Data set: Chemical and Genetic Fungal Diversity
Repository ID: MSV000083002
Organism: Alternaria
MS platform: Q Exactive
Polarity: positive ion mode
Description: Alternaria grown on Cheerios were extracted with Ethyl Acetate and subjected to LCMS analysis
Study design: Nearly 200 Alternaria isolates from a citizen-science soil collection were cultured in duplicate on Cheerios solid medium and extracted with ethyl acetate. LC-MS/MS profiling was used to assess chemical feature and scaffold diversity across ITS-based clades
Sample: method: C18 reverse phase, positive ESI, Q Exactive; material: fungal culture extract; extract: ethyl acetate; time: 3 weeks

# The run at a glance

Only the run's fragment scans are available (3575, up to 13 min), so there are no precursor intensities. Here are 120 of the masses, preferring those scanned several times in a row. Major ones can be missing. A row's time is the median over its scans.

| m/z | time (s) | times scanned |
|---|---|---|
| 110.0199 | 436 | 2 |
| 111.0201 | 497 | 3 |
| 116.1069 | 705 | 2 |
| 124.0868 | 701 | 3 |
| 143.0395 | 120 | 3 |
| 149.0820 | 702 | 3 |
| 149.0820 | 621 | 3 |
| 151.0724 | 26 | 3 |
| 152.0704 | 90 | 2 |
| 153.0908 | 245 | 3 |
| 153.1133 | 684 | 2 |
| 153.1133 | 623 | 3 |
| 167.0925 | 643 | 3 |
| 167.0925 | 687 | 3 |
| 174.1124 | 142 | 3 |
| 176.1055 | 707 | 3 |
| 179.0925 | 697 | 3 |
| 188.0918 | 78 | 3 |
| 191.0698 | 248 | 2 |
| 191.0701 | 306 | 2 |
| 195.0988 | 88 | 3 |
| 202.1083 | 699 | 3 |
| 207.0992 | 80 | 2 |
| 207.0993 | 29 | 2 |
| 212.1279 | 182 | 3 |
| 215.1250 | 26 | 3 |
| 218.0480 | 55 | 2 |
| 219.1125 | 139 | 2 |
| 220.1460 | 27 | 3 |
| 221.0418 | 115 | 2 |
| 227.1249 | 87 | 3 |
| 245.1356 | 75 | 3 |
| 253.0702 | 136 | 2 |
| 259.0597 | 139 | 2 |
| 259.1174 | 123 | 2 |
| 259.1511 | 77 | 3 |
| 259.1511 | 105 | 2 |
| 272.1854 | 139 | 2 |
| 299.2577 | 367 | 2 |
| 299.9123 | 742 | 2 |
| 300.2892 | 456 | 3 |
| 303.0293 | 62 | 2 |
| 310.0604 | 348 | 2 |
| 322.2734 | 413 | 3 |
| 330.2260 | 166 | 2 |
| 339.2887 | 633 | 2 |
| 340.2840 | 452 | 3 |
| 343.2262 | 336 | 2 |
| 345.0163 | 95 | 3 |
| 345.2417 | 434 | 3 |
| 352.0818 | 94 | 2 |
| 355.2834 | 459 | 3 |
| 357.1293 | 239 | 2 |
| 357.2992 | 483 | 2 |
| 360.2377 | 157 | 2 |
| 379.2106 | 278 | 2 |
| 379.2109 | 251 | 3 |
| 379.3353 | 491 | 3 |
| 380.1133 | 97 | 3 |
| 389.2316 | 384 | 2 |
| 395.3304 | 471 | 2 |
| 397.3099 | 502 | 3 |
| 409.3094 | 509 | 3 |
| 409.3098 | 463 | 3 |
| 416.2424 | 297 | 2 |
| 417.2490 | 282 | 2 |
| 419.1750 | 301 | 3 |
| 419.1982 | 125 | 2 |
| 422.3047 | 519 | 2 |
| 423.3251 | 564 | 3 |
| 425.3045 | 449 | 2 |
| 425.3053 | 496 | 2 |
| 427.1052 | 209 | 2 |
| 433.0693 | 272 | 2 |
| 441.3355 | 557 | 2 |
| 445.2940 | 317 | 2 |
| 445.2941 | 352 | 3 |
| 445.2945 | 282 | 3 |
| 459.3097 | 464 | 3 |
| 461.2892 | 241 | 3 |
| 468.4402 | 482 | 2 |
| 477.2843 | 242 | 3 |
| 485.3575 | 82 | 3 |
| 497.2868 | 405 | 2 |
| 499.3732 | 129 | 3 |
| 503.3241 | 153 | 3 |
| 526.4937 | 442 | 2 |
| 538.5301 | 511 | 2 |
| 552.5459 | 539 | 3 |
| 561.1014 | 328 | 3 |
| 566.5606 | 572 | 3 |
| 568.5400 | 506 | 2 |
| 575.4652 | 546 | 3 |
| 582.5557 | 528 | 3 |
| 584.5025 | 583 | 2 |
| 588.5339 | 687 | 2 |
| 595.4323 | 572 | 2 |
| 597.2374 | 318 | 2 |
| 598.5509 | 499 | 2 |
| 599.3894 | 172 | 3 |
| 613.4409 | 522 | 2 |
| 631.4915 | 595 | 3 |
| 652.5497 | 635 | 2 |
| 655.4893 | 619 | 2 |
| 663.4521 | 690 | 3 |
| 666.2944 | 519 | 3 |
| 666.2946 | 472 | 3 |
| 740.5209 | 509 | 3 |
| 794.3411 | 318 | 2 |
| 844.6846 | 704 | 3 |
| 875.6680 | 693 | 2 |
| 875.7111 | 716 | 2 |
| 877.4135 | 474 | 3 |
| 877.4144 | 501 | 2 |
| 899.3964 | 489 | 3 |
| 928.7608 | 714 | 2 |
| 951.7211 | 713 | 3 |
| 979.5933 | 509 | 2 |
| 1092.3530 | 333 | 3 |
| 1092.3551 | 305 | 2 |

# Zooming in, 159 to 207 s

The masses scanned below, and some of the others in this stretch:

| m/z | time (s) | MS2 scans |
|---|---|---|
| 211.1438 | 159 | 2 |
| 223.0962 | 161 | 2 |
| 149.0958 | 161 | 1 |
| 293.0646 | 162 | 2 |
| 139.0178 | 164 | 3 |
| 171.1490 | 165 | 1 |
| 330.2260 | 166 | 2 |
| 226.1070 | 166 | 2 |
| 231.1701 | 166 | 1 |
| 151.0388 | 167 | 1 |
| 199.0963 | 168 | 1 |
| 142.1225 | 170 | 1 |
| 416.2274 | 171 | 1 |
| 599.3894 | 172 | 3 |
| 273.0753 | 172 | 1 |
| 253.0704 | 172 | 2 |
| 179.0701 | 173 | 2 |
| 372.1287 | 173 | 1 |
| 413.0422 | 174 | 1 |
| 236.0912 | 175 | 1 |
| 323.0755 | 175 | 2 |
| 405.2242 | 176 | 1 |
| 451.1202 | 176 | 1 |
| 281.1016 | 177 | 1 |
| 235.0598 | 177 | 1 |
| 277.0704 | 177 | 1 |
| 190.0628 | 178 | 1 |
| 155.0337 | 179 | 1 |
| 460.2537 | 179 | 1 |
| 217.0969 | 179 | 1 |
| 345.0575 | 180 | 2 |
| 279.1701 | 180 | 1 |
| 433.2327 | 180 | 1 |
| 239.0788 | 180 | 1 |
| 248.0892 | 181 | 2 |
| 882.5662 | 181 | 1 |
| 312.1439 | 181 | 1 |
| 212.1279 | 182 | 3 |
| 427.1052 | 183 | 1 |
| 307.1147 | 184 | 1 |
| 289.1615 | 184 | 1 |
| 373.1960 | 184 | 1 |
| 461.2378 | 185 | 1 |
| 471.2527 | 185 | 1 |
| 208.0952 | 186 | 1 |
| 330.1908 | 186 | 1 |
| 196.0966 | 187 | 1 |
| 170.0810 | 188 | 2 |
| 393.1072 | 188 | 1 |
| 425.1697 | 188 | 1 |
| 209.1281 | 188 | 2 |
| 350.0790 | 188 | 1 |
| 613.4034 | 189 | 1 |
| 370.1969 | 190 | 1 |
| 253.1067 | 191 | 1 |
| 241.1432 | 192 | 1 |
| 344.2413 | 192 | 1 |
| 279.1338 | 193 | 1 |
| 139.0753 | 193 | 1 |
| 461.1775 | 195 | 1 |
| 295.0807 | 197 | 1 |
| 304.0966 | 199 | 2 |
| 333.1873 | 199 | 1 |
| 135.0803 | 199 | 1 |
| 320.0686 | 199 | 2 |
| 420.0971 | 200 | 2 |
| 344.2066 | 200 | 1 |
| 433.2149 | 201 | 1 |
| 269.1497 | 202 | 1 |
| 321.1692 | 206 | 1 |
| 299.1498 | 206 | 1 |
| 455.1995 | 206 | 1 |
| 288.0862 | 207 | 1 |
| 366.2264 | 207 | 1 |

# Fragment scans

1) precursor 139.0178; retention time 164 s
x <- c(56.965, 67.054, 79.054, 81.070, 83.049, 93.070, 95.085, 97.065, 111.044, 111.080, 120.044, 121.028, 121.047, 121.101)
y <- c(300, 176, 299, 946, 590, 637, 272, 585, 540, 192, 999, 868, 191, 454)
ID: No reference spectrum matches. No formula scored well.

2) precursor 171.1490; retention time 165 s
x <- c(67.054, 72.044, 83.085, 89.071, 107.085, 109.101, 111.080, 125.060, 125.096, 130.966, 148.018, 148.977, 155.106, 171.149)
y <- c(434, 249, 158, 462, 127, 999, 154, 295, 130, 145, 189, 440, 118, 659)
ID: C9H19N2O+; most likely C9H18N2O as [M+H]+. No structure assigned.

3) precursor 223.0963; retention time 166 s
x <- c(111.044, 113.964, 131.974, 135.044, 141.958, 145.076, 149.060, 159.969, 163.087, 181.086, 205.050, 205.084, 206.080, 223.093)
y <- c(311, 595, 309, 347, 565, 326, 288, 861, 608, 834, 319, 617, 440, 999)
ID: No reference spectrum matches. No formula scored well. Neutral losses: C2H2O to 181.086. By mass alone: 145.076 C9H9N2+, 111.044 C6H7O2+.

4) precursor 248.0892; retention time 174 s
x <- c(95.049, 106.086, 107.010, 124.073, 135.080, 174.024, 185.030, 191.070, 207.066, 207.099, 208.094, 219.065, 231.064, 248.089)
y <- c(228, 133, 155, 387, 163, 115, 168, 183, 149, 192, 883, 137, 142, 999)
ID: Peaks explained: 207.066 C11H11O4+, 191.070 C11H11O3+, 135.080 C9H11O+, 124.073 C5H11NNaO+, 107.010 C4H4NaO2+, 95.049 C6H7O+. Ion formula probably C11H15NNaO4+.
Possible structures for C11H15NO4 [M+Na]+ (probability):
Etilevodopa, CCOC(=O)C(N)Cc1ccc(O)c(O)c1 15%
COC(=O)CCc1c(C)[nH]c(C(=O)O)c1C 3%
other 82%

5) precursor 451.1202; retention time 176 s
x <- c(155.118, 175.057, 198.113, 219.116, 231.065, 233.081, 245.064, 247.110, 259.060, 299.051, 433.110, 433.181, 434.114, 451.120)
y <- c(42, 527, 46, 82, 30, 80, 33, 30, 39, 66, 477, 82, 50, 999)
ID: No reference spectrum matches. Formula candidates: C17H19N6O9+ 0.24; C20H18F3N4O5+ 0.09. Neutral losses: H2O to 433.110. By mass alone: 155.118 C8H15N2O+.

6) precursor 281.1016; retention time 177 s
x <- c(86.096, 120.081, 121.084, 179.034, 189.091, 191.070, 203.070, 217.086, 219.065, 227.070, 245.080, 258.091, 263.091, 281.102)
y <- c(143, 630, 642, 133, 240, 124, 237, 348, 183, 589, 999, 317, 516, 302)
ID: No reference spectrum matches. No formula scored well. Neutral losses: H2O to 263.091, 2 H2O to 245.080, 3 H2O to 227.070, CH2O2 + H2O to 217.086. By mass alone: 120.081 C8H10N+, 86.096 C5H12N+. Commonly read as 120.081 (phenylalanine immonium), though other structures fit.

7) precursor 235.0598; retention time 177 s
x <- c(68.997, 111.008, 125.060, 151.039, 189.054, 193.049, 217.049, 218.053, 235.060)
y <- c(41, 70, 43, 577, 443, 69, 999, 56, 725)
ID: C12H11O5+; most likely C12H10O5 as [M+H]+. No structure assigned.
Possible structures for C12H10O5 [M+H]+ (probability):
6-(2,4-dihydroxy-6-methylphenyl)-4-hydroxypyran-2-one, Cc1cc(O)cc(O)c1-c1cc(O)cc(=O)o1 37%
3-acetyl-4,7-dihydroxy-5-methylchromen-2-one, CC(=O)c1c(O)c2c(C)cc(O)cc2oc1=O 12%
6-[(3,5-dihydroxyphenyl)methyl]-4-hydroxypyran-2-one, O=c1cc(O)cc(Cc2cc(O)cc(O)c2)o1 3%
other 48%

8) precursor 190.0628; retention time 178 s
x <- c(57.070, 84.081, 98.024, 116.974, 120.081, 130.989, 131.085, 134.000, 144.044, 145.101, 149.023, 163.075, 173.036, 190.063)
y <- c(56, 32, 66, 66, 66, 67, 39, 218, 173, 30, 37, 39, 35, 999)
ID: C8H13ClNO2+; most likely C8H12ClNO2 as [M+H]+. No structure assigned.

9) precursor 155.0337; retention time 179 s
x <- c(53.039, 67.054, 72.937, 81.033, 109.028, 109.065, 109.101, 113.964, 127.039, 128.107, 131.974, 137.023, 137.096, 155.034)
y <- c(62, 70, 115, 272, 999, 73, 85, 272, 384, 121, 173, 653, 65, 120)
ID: Peaks explained: 137.023 C7H5O3+, 127.039 C6H7O3+, 109.028 C6H5O2+, 81.033 C5H5O+, 67.054 C5H7+, 53.039 C4H5+. C7H7O4+; most likely C7H6O4 as [M+H]+. No structure assigned.

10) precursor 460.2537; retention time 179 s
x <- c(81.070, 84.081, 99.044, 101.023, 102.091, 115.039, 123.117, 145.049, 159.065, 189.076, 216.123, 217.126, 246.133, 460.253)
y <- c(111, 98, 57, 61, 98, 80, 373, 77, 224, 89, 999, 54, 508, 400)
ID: Ion formula probably C22H38NO9+.

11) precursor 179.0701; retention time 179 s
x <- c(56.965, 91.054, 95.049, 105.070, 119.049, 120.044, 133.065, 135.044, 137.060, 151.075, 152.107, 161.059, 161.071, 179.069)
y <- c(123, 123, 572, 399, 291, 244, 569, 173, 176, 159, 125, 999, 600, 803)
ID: Fragments: 161.059 C10H9O2+, 133.065 C9H9O+, 95.049 C6H7O+. C10H11O3+; most likely C10H10O3 as [M+H]+. No structure assigned.

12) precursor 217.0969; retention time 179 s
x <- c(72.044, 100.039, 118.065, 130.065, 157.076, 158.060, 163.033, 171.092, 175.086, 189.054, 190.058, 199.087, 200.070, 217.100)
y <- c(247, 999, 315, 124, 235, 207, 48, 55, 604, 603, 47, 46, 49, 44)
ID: Assigned ions: 175.086 C10H11N2O+, 118.065 C8H8N+, 100.039 C4H6NO2+. Likely N-Acetyl-beta-oxotryptamine, CC(=O)NCC(=O)c1c[nH]c2ccccc12 (C12H12N2O2, [M+H]+). Likely class: Indoles and derivatives.
Possible structures for C12H12N2O2 [M+H]+ (probability):
N-Acetyl-beta-oxotryptamine, CC(=O)NCC(=O)c1c[nH]c2ccccc12 70%
N-[(1S)-1-(1H-indol-3-yl)-2-oxoethyl]acetamide, CC(=O)NC(C=O)c1c[nH]c2ccccc12 4%
other 26%

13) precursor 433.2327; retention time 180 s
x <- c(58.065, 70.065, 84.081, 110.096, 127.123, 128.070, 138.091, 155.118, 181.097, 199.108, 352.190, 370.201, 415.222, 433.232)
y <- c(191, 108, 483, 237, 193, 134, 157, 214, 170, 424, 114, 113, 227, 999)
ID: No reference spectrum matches. Formula candidates: C23H33N2O6+ 0.94. If right, neutral C23H32N2O6, [M+H]+. Neutral losses: H2O to 415.222. By mass alone: 155.118 C8H15N2O+, 127.123 C7H15N2+, 110.096 C7H12N+, 84.081 C5H10N+, 58.065 C3H8N+. Commonly read as 84.081 (lysine or pipecolate immonium), though other structures fit.

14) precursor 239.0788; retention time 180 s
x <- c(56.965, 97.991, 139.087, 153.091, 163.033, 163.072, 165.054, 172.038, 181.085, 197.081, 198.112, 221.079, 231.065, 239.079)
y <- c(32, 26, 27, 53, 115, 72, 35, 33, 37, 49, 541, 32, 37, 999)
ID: Comes out with scan 12, and together they fit one molecule, C12H12N2O2, as [M+H]+ there and [M+Na]+ here. That would make the ion C12H12N2NaO2+.

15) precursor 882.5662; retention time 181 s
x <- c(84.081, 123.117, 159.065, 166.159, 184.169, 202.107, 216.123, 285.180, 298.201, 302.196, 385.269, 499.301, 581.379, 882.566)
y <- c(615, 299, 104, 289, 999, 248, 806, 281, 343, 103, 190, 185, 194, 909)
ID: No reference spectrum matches. No formula scored well. By mass alone: 166.159 C11H20N+, 159.065 C7H11O4+, 123.117 C9H15+, 84.081 C5H10N+. Commonly read as 84.081 (lysine or pipecolate immonium), though other structures fit.

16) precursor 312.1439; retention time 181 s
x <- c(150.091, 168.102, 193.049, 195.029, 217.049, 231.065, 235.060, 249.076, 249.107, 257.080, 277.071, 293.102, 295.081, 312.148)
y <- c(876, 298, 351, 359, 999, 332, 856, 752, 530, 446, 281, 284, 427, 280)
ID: Ion formula probably C15H22NO6+.

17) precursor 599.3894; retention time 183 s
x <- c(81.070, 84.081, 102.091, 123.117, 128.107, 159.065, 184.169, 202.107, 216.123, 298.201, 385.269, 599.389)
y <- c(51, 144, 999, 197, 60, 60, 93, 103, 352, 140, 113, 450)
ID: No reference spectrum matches. Formula candidates: C31H55N2O9+ 0.61. By mass alone: 159.065 C7H11O4+, 128.107 C7H14NO+, 123.117 C9H15+, 102.091 C5H12NO+, 84.081 C5H10N+.

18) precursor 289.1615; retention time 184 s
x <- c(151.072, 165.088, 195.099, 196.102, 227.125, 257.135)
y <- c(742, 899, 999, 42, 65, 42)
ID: Fragment formulas: 227.125 C8H15N6O2+, 195.099 C7H11N6O+. [M+H]+ of C10H20N6O4; best candidate, uncertain: COCN(CO)c1nc(N)nc(N(COC)COC)n1. Likely class: Organooxygen compounds.
Possible structures for C10H20N6O4 [M+H]+ (probability):
COCN(CO)c1nc(N)nc(N(COC)COC)n1 50%
COCNc1nc(NCOC)nc(N(CO)COC)n1 13%
other 37%

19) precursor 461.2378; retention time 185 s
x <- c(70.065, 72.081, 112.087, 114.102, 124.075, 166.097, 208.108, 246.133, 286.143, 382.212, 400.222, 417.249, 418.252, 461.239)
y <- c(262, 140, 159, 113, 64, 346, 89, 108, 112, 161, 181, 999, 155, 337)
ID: Fragments: 417.249 C22H33N4O4+, 400.222 C22H30N3O4+, 166.097 C8H12N3O+, 70.065 C4H8N+. C23H33N4O6+; most likely C23H32N4O6 as [M+H]+. No structure assigned.

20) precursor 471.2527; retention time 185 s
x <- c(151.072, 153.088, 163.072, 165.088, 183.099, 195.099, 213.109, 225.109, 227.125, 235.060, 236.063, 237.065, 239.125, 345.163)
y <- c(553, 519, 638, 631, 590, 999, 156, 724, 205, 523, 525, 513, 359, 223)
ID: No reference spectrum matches. No formula scored well.

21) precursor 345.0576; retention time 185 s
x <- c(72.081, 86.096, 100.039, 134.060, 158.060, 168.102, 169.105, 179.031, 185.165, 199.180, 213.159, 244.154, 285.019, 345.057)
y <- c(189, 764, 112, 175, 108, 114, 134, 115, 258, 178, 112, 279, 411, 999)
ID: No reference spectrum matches. No formula scored well. By mass alone: 168.102 C9H14NO2+, 100.039 C4H6NO2+, 86.096 C5H12N+, 72.081 C4H10N+. Commonly read as 86.096 (leucine or isoleucine immonium), though other structures fit.

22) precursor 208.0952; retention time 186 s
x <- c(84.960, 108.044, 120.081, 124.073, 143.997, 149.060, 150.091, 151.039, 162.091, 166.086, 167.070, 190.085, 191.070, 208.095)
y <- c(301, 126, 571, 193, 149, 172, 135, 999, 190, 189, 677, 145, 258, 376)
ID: Fragments: 191.070 C11H11O3+, 167.070 C9H11O3+, 166.086 C9H12NO2+, 162.091 C10H12NO+, 151.039 C8H7O3+, 120.081 C8H10N+. Ion formula probably C11H14NO3+.

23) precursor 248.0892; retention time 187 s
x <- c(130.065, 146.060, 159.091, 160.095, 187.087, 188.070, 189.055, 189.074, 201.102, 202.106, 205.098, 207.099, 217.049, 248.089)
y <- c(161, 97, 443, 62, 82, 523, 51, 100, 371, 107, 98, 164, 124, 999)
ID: Ion formula probably C11H15NNaO4+. A better scan would help confirm this.

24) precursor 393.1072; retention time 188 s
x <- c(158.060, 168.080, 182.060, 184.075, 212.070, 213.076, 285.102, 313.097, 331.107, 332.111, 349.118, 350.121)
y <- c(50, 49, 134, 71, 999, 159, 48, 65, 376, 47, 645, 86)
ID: Ion formula probably C21H17N2O6+.

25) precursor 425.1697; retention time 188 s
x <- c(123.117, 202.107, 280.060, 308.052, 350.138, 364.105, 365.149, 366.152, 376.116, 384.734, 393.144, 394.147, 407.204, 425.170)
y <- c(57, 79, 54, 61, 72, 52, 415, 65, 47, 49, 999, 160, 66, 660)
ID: Fragments: 393.144 C22H21N2O5+, 365.149 C21H21N2O4+, 350.138 C21H20NO4+, 280.060 C16H10NO4+, 202.107 C9H16NO4+, 123.117 C9H15+. C23H25N2O6+; most likely C23H24N2O6 as [M+H]+. No structure assigned.

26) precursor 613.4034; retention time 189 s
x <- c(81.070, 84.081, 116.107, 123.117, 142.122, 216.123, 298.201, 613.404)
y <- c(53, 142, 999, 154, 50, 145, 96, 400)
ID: Fragment formulas: 216.123 C10H18NO4+, 123.117 C9H15+, 116.107 C6H14NO+. C32H57N2O9+; most likely C32H56N2O9 as [M+H]+. No structure assigned.

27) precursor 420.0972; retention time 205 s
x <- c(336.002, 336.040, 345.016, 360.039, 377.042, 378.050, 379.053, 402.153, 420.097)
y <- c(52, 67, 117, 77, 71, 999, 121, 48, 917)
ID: Likely iron adduct ion: FeC18H24N2O6+.

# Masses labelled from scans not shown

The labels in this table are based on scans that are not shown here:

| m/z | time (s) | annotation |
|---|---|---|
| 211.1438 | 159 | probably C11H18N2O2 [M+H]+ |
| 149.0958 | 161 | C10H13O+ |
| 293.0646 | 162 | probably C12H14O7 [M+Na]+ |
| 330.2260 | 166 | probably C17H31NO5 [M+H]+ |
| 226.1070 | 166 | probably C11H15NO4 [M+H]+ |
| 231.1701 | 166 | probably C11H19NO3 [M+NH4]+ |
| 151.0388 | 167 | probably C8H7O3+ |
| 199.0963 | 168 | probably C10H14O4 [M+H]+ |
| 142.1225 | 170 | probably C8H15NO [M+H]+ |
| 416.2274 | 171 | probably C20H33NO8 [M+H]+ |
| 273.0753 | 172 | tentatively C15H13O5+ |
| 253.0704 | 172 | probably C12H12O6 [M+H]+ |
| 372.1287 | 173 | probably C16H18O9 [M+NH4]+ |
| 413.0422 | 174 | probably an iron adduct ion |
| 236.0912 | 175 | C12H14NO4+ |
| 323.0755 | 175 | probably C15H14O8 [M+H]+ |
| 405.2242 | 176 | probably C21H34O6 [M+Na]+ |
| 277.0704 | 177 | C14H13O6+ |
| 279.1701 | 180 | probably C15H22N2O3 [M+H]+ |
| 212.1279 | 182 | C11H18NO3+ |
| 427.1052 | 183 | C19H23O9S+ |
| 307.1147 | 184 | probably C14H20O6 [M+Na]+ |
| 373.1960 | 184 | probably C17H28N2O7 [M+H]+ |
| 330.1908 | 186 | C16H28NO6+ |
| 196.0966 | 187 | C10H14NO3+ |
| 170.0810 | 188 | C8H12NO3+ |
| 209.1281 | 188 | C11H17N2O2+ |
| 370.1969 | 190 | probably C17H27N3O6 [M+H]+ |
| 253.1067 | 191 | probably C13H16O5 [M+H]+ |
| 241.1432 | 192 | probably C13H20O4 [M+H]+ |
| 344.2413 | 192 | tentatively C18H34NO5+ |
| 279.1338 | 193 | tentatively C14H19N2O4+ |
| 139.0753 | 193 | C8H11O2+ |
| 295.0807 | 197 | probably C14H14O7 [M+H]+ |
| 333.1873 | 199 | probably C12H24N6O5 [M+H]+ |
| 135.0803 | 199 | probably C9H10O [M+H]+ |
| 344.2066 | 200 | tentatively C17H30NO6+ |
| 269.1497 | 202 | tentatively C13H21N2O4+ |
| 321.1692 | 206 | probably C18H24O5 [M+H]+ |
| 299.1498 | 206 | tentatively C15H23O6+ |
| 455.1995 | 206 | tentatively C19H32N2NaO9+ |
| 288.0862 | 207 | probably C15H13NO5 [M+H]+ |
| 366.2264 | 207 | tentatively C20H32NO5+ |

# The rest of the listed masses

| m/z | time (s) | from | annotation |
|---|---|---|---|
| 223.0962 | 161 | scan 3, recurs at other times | unassigned (perhaps background, or a peak's tail) |
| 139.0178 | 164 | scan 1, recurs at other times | unassigned (perhaps background, or a peak's tail) |
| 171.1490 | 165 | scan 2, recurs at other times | probably C9H18N2O [M+H]+ (perhaps background, or a peak's tail) |
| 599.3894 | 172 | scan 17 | unassigned |
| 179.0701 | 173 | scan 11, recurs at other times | probably C10H10O3 [M+H]+ (perhaps background, or a peak's tail) |
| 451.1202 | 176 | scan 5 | unassigned |
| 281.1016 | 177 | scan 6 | unassigned |
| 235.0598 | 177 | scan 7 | probably C12H10O5 [M+H]+ |
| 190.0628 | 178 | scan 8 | probably C8H12ClNO2 [M+H]+ |
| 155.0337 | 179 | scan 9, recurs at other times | probably C7H6O4 [M+H]+ (perhaps background, or a peak's tail) |
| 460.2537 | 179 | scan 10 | tentatively C22H38NO9+ |
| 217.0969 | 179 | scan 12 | likely N-Acetyl-beta-oxotryptamine, C12H12N2O2 [M+H]+ |
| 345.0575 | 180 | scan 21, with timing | probably [M+Na]+ of the molecule that gives 323.0755 (C15H14O8) |
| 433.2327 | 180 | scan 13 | unassigned |
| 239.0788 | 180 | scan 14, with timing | probably [M+Na]+ of the molecule that gives 217.0969 (likely N-Acetyl-beta-oxotryptamine) |
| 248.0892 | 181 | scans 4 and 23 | tentatively C11H15NNaO4+ |
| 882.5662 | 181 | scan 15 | unassigned |
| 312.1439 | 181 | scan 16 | tentatively C15H22NO6+ |
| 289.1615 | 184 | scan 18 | tentatively COCN(CO)c1nc(N)nc(N(COC)COC)n1, C10H20N6O4 [M+H]+, usually a lab contaminant |
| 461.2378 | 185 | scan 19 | probably C23H32N4O6 [M+H]+ |
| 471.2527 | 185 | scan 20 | unassigned |
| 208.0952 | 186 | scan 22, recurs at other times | tentatively C11H14NO3+ (perhaps background, or a peak's tail) |
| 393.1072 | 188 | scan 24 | tentatively C21H17N2O6+ |
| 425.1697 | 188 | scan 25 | probably C23H24N2O6 [M+H]+ |
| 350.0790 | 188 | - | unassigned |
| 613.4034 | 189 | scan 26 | probably C32H56N2O9 [M+H]+ |
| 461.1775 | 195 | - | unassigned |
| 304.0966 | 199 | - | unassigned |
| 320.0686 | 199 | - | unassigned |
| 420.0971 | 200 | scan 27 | probably an iron adduct ion |
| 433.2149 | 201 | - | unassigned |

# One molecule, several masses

- At 175 s, 2 masses probably come from one molecule, C15H14O8: 323.0755 [M+H]+ and 345.0575 [M+Na]+.
- At 179 s, 2 masses probably come from one molecule, likely N-Acetyl-beta-oxotryptamine (C12H12N2O2): 217.0969 [M+H]+ and 239.0788 [M+Na]+.